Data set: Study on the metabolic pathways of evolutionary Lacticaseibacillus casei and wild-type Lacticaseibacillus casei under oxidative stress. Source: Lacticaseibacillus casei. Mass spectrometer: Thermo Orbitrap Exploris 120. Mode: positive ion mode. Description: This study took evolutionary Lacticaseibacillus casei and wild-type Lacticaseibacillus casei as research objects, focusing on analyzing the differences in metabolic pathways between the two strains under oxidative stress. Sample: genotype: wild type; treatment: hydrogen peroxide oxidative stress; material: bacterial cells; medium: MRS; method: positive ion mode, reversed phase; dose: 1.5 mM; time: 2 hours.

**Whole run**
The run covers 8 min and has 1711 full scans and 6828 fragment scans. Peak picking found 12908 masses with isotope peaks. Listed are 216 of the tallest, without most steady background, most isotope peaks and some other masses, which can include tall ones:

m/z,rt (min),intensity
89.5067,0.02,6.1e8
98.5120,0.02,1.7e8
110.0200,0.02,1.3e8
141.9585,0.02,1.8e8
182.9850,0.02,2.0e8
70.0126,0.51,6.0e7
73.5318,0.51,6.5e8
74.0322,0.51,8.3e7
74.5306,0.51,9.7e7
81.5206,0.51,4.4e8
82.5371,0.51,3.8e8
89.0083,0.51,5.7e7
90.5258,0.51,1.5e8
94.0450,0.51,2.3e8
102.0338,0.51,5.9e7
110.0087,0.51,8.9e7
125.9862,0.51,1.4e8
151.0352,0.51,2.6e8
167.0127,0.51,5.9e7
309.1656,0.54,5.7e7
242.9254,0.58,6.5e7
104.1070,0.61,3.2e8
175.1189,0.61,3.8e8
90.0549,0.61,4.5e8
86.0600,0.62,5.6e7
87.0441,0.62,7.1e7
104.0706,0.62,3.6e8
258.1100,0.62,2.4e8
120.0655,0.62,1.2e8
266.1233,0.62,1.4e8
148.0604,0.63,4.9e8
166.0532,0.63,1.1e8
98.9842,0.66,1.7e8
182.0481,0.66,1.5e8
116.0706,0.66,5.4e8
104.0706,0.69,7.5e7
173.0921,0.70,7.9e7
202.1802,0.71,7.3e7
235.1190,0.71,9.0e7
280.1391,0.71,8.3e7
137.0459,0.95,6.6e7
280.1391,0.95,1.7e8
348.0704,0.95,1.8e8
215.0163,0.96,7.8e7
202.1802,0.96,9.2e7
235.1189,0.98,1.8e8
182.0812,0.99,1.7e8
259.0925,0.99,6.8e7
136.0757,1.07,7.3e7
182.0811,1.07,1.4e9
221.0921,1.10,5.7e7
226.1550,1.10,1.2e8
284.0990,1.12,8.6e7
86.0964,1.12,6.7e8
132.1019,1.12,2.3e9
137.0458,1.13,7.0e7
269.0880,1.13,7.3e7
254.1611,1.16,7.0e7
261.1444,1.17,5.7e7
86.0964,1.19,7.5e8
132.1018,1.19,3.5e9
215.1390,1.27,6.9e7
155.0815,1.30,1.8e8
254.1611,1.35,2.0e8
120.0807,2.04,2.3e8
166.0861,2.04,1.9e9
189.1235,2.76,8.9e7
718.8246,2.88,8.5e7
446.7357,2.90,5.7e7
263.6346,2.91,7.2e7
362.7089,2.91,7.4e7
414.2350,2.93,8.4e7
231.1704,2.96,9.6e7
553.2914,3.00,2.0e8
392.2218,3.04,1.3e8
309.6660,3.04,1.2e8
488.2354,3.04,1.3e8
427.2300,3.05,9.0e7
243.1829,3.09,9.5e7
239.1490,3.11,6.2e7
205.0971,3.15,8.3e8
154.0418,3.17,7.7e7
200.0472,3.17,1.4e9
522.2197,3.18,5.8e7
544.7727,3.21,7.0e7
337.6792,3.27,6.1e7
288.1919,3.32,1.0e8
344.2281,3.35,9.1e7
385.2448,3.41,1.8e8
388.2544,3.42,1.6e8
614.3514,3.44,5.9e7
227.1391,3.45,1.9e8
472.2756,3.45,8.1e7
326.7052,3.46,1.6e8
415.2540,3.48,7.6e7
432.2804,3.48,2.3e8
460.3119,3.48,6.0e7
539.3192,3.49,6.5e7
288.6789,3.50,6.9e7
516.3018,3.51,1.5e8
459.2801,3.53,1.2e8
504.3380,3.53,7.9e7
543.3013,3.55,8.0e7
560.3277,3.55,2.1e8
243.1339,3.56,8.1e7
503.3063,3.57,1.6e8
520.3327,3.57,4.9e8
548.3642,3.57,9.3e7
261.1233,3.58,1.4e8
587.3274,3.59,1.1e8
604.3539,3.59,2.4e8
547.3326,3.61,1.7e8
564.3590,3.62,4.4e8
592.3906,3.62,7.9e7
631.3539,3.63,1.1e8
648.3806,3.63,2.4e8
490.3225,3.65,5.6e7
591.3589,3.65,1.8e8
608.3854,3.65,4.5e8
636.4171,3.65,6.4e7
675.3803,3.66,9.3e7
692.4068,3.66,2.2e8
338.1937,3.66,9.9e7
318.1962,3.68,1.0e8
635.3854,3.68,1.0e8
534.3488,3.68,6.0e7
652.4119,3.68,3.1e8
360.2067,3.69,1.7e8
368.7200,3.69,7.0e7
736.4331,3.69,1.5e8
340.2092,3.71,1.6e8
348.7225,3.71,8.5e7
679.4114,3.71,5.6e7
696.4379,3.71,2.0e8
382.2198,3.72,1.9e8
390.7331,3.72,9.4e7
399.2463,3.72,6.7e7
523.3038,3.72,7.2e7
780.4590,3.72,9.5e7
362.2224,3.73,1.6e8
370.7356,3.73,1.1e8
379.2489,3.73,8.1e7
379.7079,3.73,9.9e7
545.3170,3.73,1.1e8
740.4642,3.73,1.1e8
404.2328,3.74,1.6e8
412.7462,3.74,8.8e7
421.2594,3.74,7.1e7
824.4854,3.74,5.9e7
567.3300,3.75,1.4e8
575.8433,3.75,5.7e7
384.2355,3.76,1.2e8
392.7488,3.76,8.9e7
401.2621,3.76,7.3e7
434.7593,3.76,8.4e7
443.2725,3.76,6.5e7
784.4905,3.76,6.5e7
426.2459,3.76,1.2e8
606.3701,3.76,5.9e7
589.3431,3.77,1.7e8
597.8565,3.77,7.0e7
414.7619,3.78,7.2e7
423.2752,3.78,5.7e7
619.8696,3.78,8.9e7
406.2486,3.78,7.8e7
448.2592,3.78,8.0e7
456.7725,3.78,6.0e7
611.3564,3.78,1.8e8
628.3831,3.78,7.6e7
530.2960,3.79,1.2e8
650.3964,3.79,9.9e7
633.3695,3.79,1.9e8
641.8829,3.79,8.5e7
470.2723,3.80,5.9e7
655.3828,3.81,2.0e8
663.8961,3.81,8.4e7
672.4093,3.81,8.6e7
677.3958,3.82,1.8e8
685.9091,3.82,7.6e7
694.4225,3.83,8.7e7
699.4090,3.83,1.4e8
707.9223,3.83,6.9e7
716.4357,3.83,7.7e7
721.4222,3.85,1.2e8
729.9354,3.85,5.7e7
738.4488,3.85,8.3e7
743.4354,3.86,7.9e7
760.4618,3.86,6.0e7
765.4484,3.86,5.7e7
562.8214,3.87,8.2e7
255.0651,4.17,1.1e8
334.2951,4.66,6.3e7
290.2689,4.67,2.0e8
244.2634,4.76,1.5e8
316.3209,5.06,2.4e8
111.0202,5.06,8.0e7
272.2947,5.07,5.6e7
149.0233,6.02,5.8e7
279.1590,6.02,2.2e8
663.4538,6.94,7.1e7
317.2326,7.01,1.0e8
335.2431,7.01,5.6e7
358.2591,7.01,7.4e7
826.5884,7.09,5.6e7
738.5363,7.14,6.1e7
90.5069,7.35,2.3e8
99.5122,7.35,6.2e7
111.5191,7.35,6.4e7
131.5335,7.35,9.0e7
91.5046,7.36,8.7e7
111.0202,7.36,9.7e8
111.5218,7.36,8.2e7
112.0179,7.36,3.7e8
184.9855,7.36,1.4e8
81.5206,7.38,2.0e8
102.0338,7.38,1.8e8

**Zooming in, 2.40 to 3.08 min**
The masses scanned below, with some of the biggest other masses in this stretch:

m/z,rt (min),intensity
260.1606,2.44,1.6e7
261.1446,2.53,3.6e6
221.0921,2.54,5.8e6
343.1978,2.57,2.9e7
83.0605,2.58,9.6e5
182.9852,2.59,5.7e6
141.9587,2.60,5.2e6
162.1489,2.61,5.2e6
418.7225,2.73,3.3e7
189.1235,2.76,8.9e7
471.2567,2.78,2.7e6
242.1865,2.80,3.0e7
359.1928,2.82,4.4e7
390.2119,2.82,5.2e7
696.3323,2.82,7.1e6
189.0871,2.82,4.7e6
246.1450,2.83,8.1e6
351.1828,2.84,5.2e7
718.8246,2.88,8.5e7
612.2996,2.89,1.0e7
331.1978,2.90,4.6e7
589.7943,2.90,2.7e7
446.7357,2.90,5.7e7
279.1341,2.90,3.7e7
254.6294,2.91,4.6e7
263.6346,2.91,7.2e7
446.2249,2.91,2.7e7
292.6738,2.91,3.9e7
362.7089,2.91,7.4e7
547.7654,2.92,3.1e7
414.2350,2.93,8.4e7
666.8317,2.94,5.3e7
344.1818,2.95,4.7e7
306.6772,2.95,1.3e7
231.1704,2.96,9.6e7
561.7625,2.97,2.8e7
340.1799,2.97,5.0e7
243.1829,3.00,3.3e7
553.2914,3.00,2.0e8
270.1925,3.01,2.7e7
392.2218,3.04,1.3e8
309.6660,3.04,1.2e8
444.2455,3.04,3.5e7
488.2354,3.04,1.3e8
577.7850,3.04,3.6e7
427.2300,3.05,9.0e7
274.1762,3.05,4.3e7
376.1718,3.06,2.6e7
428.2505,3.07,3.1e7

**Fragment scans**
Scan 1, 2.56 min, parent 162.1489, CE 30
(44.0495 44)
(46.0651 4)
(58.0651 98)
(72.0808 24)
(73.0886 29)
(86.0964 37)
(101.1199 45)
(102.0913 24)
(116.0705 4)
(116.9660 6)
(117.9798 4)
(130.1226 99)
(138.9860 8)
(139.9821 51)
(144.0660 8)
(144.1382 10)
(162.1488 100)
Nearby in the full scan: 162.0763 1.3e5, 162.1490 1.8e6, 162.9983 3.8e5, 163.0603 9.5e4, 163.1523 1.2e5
Composition C8H20NO2+; not identified further.
Peak formulas, by exact mass:
44.0495 C2H6N+ (loss of C6H14O2)
46.0651 C2H8N+ (loss of C6H12O2)
58.0651 C3H8N+ (loss of C5H12O2)
72.0808 C4H10N+ (loss of C4H10O2)
86.0964 C5H12N+ (loss of C3H8O2)
102.0913 C5H12NO+ (loss of C3H8O)
130.1226 C7H16NO+ (loss of CH4O)
144.1382 C8H18NO+ (loss of H2O)
162.1488 C8H20NO2+ precursor

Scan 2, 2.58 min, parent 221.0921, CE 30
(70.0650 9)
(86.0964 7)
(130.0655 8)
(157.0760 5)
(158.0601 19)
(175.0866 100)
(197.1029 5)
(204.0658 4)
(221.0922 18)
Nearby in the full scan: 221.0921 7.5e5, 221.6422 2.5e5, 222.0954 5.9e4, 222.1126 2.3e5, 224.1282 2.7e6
C11H13N2O3+; most likely C11H12N2O3 as [M+H]+. No structure assigned.
Peak formulas, by exact mass:
70.0650 C4H8N+ (loss of C7H5NO3)
130.0655 C9H8N+ (loss of C2H5NO3)
157.0760 C10H9N2+ (loss of CH2O2 + H2O)
158.0601 C10H8NO+ (loss of CH5NO2)
175.0866 C10H11N2O+ (loss of CH2O2)
204.0658 C11H10NO3+ (loss of NH3)
221.0922 C11H13N2O3+ precursor
Possible structures for C11H12N2O3 [M+H]+ (probability):
Oxindolylalanine, NC(CC1C(=O)Nc2ccccc21)C(=O)O (50%)
O=C(O)C1CC2c3ccccc3NOC2N1 (4%)
2-(3-amino-2-oxo-3,4-dihydro-1H-quinolin-4-yl)acetic acid, NC1C(=O)Nc2ccccc2C1CC(=O)O (4%)
O=C(O)C1CC2(O)c3ccccc3NC2N1 (3%)
not listed (39%)

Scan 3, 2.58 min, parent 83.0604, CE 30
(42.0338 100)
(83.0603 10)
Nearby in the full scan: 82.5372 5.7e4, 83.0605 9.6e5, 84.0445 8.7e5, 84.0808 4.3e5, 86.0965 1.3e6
Composition C4H7N2+; not identified further. Possibly formed in the source.
Peak formulas, by exact mass:
42.0338 C2H4N+ (loss of C2H3N)
83.0603 C4H7N2+ precursor

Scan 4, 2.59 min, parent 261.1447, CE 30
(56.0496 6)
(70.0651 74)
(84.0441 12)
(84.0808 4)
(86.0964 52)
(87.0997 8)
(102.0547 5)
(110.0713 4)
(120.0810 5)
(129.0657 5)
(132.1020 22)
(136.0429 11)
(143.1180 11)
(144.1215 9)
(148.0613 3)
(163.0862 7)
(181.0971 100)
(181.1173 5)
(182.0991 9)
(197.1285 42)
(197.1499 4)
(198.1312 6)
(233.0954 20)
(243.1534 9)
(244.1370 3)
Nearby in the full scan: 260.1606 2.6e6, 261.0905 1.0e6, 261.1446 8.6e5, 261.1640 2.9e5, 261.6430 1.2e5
C11H21N2O5+; most likely C11H20N2O5 as [M+H]+. No structure assigned. Likely class: Carboxylic acids and derivatives.
Peak formulas, by exact mass:
56.0496 C3H6N+
70.0651 C4H8N+ (loss of C7H13NO5)
84.0441 C4H6NO+ (loss of C7H15NO4)
84.0808 C5H10N+ (loss of C6H11NO5)
86.0964 C5H12N+ (loss of C6H9NO5)
102.0547 C4H8NO2+ (loss of C7H13NO3)
120.0810 C8H10N+
129.0657 C5H9N2O2+ (loss of C6H12O3)
132.1020 C6H14NO2+ (loss of C5H7NO3)
143.1180 C7H15N2O+ (loss of C4H6O4)
163.0862 C9H11N2O+
181.0971 C9H13N2O2+
181.1173 C6H17N2O4+ (loss of C5H4O)
197.1285 C10H17N2O2+ (loss of CH2O2 + H2O)

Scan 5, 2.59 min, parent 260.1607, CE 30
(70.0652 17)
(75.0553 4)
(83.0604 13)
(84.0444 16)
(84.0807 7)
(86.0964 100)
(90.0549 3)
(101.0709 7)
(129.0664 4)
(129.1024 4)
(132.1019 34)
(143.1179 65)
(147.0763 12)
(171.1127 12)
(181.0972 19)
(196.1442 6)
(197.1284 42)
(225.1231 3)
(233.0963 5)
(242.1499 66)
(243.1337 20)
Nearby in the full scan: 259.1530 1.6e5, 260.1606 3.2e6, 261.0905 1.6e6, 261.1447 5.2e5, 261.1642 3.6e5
C11H22N3O4+; most likely C11H21N3O4 as [M+H]+. No structure assigned. Likely class: Carboxylic acids and derivatives.
Peak formulas, by exact mass:
70.0652 C4H8N+ (loss of C7H14N2O4)
83.0604 C4H7N2+ (loss of C7H15NO4)
84.0444 C4H6NO+ (loss of C7H16N2O3)
84.0807 C5H10N+ (loss of C6H12N2O4)
86.0964 C5H12N+ (loss of C6H10N2O4)
101.0709 C4H9N2O+ (loss of C7H13NO3)
129.1024 C6H13N2O+ (loss of C5H9NO3)
132.1019 C6H14NO2+ (loss of C5H8N2O2)
143.1179 C7H15N2O+ (loss of C4H7NO3)
147.0763 C5H11N2O3+ (loss of C6H11NO)
171.1127 C8H15N2O2+ (loss of C3H7NO2)
181.0972 C9H13N2O2+
196.1442 C10H18N3O+ (loss of CH2O2 + H2O)
197.1284 C10H17N2O2+ (loss of CH5NO2)
242.1499 C11H20N3O3+ (loss of H2O)
243.1337 C11H19N2O4+ (loss of NH3)
Possible structures for C11H21N3O4 [M+H]+ (probability):
Gln-Ile, CCC(C)C(NC(=O)C(N)CCC(N)=O)C(=O)O (13%)
Gln-Leu, CC(C)CC(NC(=O)C(N)CCC(N)=O)C(=O)O (4%)
not listed (83%)

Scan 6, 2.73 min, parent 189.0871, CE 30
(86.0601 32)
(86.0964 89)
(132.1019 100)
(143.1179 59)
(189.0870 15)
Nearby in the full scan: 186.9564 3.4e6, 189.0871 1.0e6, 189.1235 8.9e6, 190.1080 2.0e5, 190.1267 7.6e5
C7H13N2O4+; most likely C7H12N2O4 as [M+H]+. No structure assigned. Much of the strong signal is not assigned to this ion. The spectrum may be mixed.

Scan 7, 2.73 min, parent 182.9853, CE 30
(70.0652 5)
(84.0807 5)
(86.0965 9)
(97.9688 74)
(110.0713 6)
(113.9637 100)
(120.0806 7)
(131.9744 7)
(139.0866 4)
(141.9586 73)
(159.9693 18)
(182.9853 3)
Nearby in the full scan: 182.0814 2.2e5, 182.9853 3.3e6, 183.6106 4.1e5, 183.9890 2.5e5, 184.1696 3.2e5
Reads as inorganic or metal-containing ion.

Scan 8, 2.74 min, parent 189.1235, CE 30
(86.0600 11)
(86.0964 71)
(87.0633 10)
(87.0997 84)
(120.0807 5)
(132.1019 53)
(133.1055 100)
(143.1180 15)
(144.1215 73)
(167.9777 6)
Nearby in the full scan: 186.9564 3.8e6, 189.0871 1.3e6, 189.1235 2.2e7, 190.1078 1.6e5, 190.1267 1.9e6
C8H17N2O3+; most likely C8H16N2O3 as [M+H]+. No structure assigned. Much of the strong signal is not assigned to this ion.

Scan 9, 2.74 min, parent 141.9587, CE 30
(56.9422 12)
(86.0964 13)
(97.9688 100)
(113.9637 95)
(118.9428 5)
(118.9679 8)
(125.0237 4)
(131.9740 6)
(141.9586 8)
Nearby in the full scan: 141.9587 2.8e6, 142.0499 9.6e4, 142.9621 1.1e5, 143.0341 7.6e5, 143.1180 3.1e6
Reads as inorganic or metal-containing ion.

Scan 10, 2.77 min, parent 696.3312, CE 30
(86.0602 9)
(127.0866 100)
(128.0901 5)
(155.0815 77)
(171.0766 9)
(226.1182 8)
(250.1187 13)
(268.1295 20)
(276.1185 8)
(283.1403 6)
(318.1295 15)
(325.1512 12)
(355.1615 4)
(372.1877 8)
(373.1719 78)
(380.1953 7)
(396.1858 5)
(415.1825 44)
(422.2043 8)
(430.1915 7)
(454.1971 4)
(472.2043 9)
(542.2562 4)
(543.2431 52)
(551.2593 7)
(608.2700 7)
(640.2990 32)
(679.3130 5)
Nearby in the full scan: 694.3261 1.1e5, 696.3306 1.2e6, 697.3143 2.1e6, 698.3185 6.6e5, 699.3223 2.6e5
C29H46N9O11+; most likely C29H45N9O11 as [M+H]+. No structure assigned. This scan alone may not settle the call.
Peak formulas, by exact mass:
86.0602 C4H8NO+
127.0866 C6H11N2O+
155.0815 C7H11N2O2+
171.0766 C7H11N2O3+
226.1182 C10H16N3O3+
250.1187 C12H16N3O3+
276.1185 C10H18N3O6+
283.1403 C12H19N4O4+
318.1295 C12H20N3O7+
372.1877 C15H26N5O6+
373.1719 C15H25N4O7+
396.1858 C16H30NO10+
454.1971 C24H28N3O6+
542.2562 C22H36N7O9+ (loss of C7H10N2O2)
Possible structures for C29H45N9O11 [M+H]+ (probability):
CC(NC(=O)CNC(=O)C(CCC(N)=O)NC(=O)C1CCCN1C(=O)CNC(=O)C1CC(O)CN1C(=O)C1CCCN1C(=O)CN)C(=O)O (in silico) (15%)
not listed (85%)

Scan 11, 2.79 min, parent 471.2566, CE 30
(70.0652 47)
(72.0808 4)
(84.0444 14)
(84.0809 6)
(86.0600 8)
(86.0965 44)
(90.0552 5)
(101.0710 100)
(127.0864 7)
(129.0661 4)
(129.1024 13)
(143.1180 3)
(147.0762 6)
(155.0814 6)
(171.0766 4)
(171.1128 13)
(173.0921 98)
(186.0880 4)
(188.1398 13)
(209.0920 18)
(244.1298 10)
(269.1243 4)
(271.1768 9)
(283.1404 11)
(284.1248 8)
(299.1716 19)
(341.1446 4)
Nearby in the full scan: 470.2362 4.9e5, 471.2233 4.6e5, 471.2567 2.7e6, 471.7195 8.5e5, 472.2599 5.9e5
C20H35N6O7+; most likely C20H34N6O7 as [M+H]+. No structure assigned. Likely class: Polypeptides. This scan alone may not settle the call.
Peak formulas, by exact mass:
70.0652 C4H8N+
72.0808 C4H10N+
84.0444 C4H6NO+
84.0809 C5H10N+
86.0600 C4H8NO+
86.0965 C5H12N+
90.0552 C3H8NO2+
101.0710 C4H9N2O+
127.0864 C6H11N2O+
129.1024 C6H13N2O+
147.0762 C5H11N2O3+
155.0814 C7H11N2O2+
171.0766 C7H11N2O3+
171.1128 C8H15N2O2+
173.0921 C7H13N2O3+
186.0880 C7H12N3O3+
188.1398 C8H18N3O2+
209.0920 C10H13N2O3+
244.1298 C10H18N3O4+
271.1768 C12H23N4O3+
283.1404 C12H19N4O4+ (loss of C8H16N2O3)
284.1248 C12H18N3O5+ (loss of C8H17N3O2)
299.1716 C13H23N4O4+ (loss of C7H12N2O3)
341.1446 C14H21N4O6+ (loss of C6H14N2O)

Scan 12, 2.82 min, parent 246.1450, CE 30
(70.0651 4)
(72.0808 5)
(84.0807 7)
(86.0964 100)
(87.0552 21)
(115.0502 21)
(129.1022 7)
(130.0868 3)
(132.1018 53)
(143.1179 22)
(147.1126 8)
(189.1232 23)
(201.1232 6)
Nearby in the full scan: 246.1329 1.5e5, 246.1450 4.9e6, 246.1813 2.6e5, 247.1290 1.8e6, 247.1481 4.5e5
[M+H]+ of C10H19N3O4; a weak lead is Gly-Gly-Leu, CC(C)CC(NC(=O)CNC(=O)CN)C(=O)O or something close to it. Likely class: Carboxylic acids and derivatives.
Peak formulas, by exact mass:
72.0808 C4H10N+ (loss of C6H10N2O4)
84.0807 C5H10N+ (loss of C5H10N2O4)
86.0964 C5H12N+ (loss of C5H8N2O4)
87.0552 C3H7N2O+ (loss of C7H13NO3)
115.0502 C4H7N2O2+ (loss of C6H13NO2)
129.1022 C6H13N2O+ (loss of C4H7NO3)
132.1018 C6H14NO2+ (loss of C4H6N2O2)
143.1179 C7H15N2O+ (loss of C3H5NO3)
147.1126 C6H15N2O2+ (loss of C4H5NO2)
189.1232 C8H17N2O3+ (loss of C2H3NO)
201.1232 C9H17N2O3+ (loss of CH3NO)

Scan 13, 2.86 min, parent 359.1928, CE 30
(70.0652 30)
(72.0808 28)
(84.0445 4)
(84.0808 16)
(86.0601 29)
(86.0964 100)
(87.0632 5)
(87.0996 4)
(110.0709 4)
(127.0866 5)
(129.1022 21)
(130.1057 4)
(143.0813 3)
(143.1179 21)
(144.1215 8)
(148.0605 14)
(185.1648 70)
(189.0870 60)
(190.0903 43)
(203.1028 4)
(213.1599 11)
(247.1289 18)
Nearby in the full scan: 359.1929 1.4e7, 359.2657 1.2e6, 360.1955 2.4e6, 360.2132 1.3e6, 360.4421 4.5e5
C15H27N4O6+; most likely C15H26N4O6 as [M+H]+. No structure assigned. Likely class: Carboxylic acids and derivatives. This scan alone may not settle the call.
Peak formulas, by exact mass:
70.0652 C4H8N+
72.0808 C4H10N+
84.0445 C4H6NO+
84.0808 C5H10N+
86.0601 C4H8NO+
86.0964 C5H12N+
127.0866 C6H11N2O+
129.1022 C6H13N2O+
143.1179 C7H15N2O+
148.0605 C5H10NO4+
185.1648 C10H21N2O+ (loss of C5H6N2O5)
189.0870 C7H13N2O4+ (loss of C8H14N2O2)
203.1028 C8H15N2O4+ (loss of C7H12N2O2)
213.1599 C11H21N2O2+ (loss of C4H6N2O4)
247.1289 C10H19N2O5+ (loss of C5H8N2O)
Possible structures for C15H26N4O6 [M+H]+ (probability):
CC(C)CC(NC(=O)CN)C(=O)N1CC(O)CC1C(=O)NCC(=O)O (in silico) (9%)
CCC(C)C(NC(=O)CN)C(=O)N1CC(O)CC1C(=O)NCC(=O)O (in silico) (4%)
not listed (87%)

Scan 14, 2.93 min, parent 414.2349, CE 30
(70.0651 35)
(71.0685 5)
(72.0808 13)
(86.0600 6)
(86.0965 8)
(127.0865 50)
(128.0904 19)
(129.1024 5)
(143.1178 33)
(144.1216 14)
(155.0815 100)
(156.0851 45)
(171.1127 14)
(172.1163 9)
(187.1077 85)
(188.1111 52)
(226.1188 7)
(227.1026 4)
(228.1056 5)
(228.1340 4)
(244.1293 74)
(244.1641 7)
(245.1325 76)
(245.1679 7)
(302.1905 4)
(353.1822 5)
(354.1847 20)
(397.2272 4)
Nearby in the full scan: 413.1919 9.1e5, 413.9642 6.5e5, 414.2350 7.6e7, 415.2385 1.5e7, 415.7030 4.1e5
[M+H]+ of C18H31N5O6; a weak lead is CC(N)C(=O)NC(C(=O)NCC(=O)N1CCCC1C(=O)NC(C)C(=O)O)C(C)C or something close to it. Likely class: Polypeptides.
Peak formulas, by exact mass:
70.0651 C4H8N+
72.0808 C4H10N+
86.0600 C4H8NO+
86.0965 C5H12N+
127.0865 C6H11N2O+
129.1024 C6H13N2O+
143.1178 C7H15N2O+
155.0815 C7H11N2O2+
171.1127 C8H15N2O2+
187.1077 C8H15N2O3+
226.1188 C10H16N3O3+ (loss of C8H16N2O3)
227.1026 C10H15N2O4+ (loss of C8H17N3O2)
244.1293 C10H18N3O4+ (loss of C8H14N2O2)
353.1822 C16H25N4O5+ (loss of C2H7NO)
Possible structures for C18H31N5O6 [M+H]+ (probability):
CC(N)C(=O)NC(C(=O)NCC(=O)N1CCCC1C(=O)NC(C)C(=O)O)C(C)C (28%)
not listed (72%)

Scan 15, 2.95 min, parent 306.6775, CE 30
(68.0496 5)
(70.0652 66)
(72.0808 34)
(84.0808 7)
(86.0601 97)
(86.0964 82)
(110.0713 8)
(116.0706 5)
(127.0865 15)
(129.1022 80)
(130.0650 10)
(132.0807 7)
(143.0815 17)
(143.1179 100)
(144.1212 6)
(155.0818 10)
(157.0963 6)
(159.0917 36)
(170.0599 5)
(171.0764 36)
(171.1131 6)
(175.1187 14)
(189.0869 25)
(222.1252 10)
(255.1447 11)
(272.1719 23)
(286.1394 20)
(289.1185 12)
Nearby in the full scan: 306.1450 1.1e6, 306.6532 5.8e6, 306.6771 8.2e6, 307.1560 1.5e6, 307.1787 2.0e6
Low-mass fragments fit 86.0964 C5H12N+, 86.0601 C4H8NO+, 84.0808 C5H10N+, 72.0808 C4H10N+, 70.0652 C4H8N+, 68.0496 C4H6N+. The spectrum may be mixed.

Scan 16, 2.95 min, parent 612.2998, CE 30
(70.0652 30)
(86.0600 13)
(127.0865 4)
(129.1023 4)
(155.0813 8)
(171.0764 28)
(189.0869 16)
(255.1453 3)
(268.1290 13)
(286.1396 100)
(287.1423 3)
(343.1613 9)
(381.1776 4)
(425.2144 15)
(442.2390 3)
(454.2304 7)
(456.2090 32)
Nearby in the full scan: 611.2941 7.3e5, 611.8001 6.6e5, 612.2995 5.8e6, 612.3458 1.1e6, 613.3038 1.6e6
C26H42N7O10+; most likely C26H41N7O10 as [M+H]+. No structure assigned. Likely class: Polypeptides. This scan alone may not settle the call.
Peak formulas, by exact mass:
70.0652 C4H8N+
86.0600 C4H8NO+
127.0865 C6H11N2O+
129.1023 C6H13N2O+
155.0813 C7H11N2O2+
171.0764 C7H11N2O3+
189.0869 C7H13N2O4+
268.1290 C12H18N3O4+
286.1396 C12H20N3O5+
343.1613 C14H23N4O6+
381.1776 C17H25N4O6+
425.2144 C18H29N6O6+ (loss of C8H13NO4)
454.2304 C20H32N5O7+ (loss of C6H10N2O3)
456.2090 C19H30N5O8+ (loss of C7H12N2O2)

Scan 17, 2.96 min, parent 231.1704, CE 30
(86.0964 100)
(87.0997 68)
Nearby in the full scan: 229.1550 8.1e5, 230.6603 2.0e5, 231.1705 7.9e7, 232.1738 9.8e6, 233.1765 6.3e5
[M+H]+ of C11H22N2O3; a weak lead is H-Ile-Val-OH, CCC(C)C(N)C(=O)NC(C(=O)O)C(C)C or something close to it. Likely class: Carboxylic acids and derivatives.
Peak formulas, by exact mass:
86.0964 C5H12N+ (loss of C6H11NO3)
Possible structures for C11H22N2O3 [M+H]+ (probability):
H-Ile-Val-OH, CCC(C)C(N)C(=O)NC(C(=O)O)C(C)C (10%)
not listed (90%)

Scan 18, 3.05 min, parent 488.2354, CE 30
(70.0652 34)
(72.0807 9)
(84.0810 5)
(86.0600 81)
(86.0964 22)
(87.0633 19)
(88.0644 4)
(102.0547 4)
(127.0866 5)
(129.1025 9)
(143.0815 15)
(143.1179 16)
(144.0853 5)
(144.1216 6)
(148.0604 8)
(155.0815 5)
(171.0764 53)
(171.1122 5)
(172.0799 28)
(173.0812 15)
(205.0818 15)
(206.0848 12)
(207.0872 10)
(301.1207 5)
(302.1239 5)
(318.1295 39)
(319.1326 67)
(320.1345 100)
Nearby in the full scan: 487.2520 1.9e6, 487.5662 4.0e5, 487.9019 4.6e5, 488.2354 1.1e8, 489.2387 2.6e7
Tentative composition C20H34N5O9+.
Peak formulas, by exact mass:
70.0652 C4H8N+
72.0807 C4H10N+
84.0810 C5H10N+
86.0600 C4H8NO+
86.0964 C5H12N+
102.0547 C4H8NO2+
127.0866 C6H11N2O+
129.1025 C6H13N2O+
143.0815 C6H11N2O2+
143.1179 C7H15N2O+
148.0604 C5H10NO4+
155.0815 C7H11N2O2+
171.0764 C7H11N2O3+
171.1122 C8H15N2O2+
205.0818 C7H13N2O5+
206.0848 C14H10N2+•
302.1239 C13H20NO7+ (loss of C7H14N4O2)
318.1295 C12H20N3O7+ (loss of C8H14N2O2)
320.1345 C13H22NO8+ (loss of C7H12N4O)
Possible structures for C20H33N5O9 [M+H]+ (probability):
CC(C)CC(NC(=O)CN)C(=O)N1CC(O)CC1C(=O)NCC(=O)NC(CCC(=O)O)C(=O)O (25%)
CCC(C)C(NC(=O)CN)C(=O)N1CC(O)CC1C(=O)NCC(=O)NC(CCC(=O)O)C(=O)O (in silico) (3%)
not listed (72%)

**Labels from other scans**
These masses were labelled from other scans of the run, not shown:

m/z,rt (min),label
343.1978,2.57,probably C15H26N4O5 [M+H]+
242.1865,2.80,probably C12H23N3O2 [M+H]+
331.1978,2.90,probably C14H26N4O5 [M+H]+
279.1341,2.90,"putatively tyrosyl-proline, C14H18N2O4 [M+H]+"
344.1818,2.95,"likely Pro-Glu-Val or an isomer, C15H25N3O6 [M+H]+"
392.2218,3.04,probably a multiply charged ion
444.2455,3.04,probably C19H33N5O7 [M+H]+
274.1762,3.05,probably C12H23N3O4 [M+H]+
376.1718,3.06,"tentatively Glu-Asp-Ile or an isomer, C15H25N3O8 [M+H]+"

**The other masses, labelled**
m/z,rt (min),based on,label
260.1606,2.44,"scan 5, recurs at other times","probably C11H21N3O4 [M+H]+ (perhaps background, or a peak's tail)"
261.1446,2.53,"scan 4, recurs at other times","probably C11H20N2O5 [M+H]+ (perhaps background, or a peak's tail)"
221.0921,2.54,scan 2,probably C11H12N2O3 [M+H]+
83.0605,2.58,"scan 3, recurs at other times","C4H7N2+ (perhaps background, or a peak's tail)"
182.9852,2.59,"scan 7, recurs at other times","probably an inorganic or metal-containing ion (perhaps background, or a peak's tail)"
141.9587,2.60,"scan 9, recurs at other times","probably an inorganic or metal-containing ion (perhaps background, or a peak's tail)"
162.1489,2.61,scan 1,C8H20NO2+
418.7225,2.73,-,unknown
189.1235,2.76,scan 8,probably C8H16N2O3 [M+H]+ (the spectrum may be mixed)
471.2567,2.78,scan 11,probably C20H34N6O7 [M+H]+
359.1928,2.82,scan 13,probably C15H26N4O6 [M+H]+
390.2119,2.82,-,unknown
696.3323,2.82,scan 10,probably C29H45N9O11 [M+H]+
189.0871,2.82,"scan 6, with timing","C7H13N2O4+, probably an in-source fragment of the molecule that gives 359.1928 (C15H26N4O6)"
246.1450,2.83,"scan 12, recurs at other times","tentatively Gly-Gly-Leu or an isomer, C10H19N3O4 [M+H]+ (perhaps background, or a peak's tail)"
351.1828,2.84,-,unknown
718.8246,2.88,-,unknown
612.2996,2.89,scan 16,probably C26H41N7O10 [M+H]+
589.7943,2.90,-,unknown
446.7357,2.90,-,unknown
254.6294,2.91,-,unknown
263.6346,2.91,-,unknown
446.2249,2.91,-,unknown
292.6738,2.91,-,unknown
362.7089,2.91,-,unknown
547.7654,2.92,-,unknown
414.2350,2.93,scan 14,"tentatively CC(N)C(=O)NC(C(=O)NCC(=O)N1CCCC1C(=O)NC(C)C(=O)O)C(C)C or an isomer, C18H31N5O6 [M+H]+"
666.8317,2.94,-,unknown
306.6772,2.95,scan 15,unknown
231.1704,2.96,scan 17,"tentatively H-Ile-Val-OH or an isomer, C11H22N2O3 [M+H]+"
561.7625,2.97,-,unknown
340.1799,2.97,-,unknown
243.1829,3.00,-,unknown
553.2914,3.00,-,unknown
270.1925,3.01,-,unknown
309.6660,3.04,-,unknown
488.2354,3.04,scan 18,tentatively C20H34N5O9+
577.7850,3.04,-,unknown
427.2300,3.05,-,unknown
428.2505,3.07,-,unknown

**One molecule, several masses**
- At 2.82 min, 2 masses probably come from one molecule, C15H26N4O6: 359.1928 [M+H]+ and 189.0871 fragment.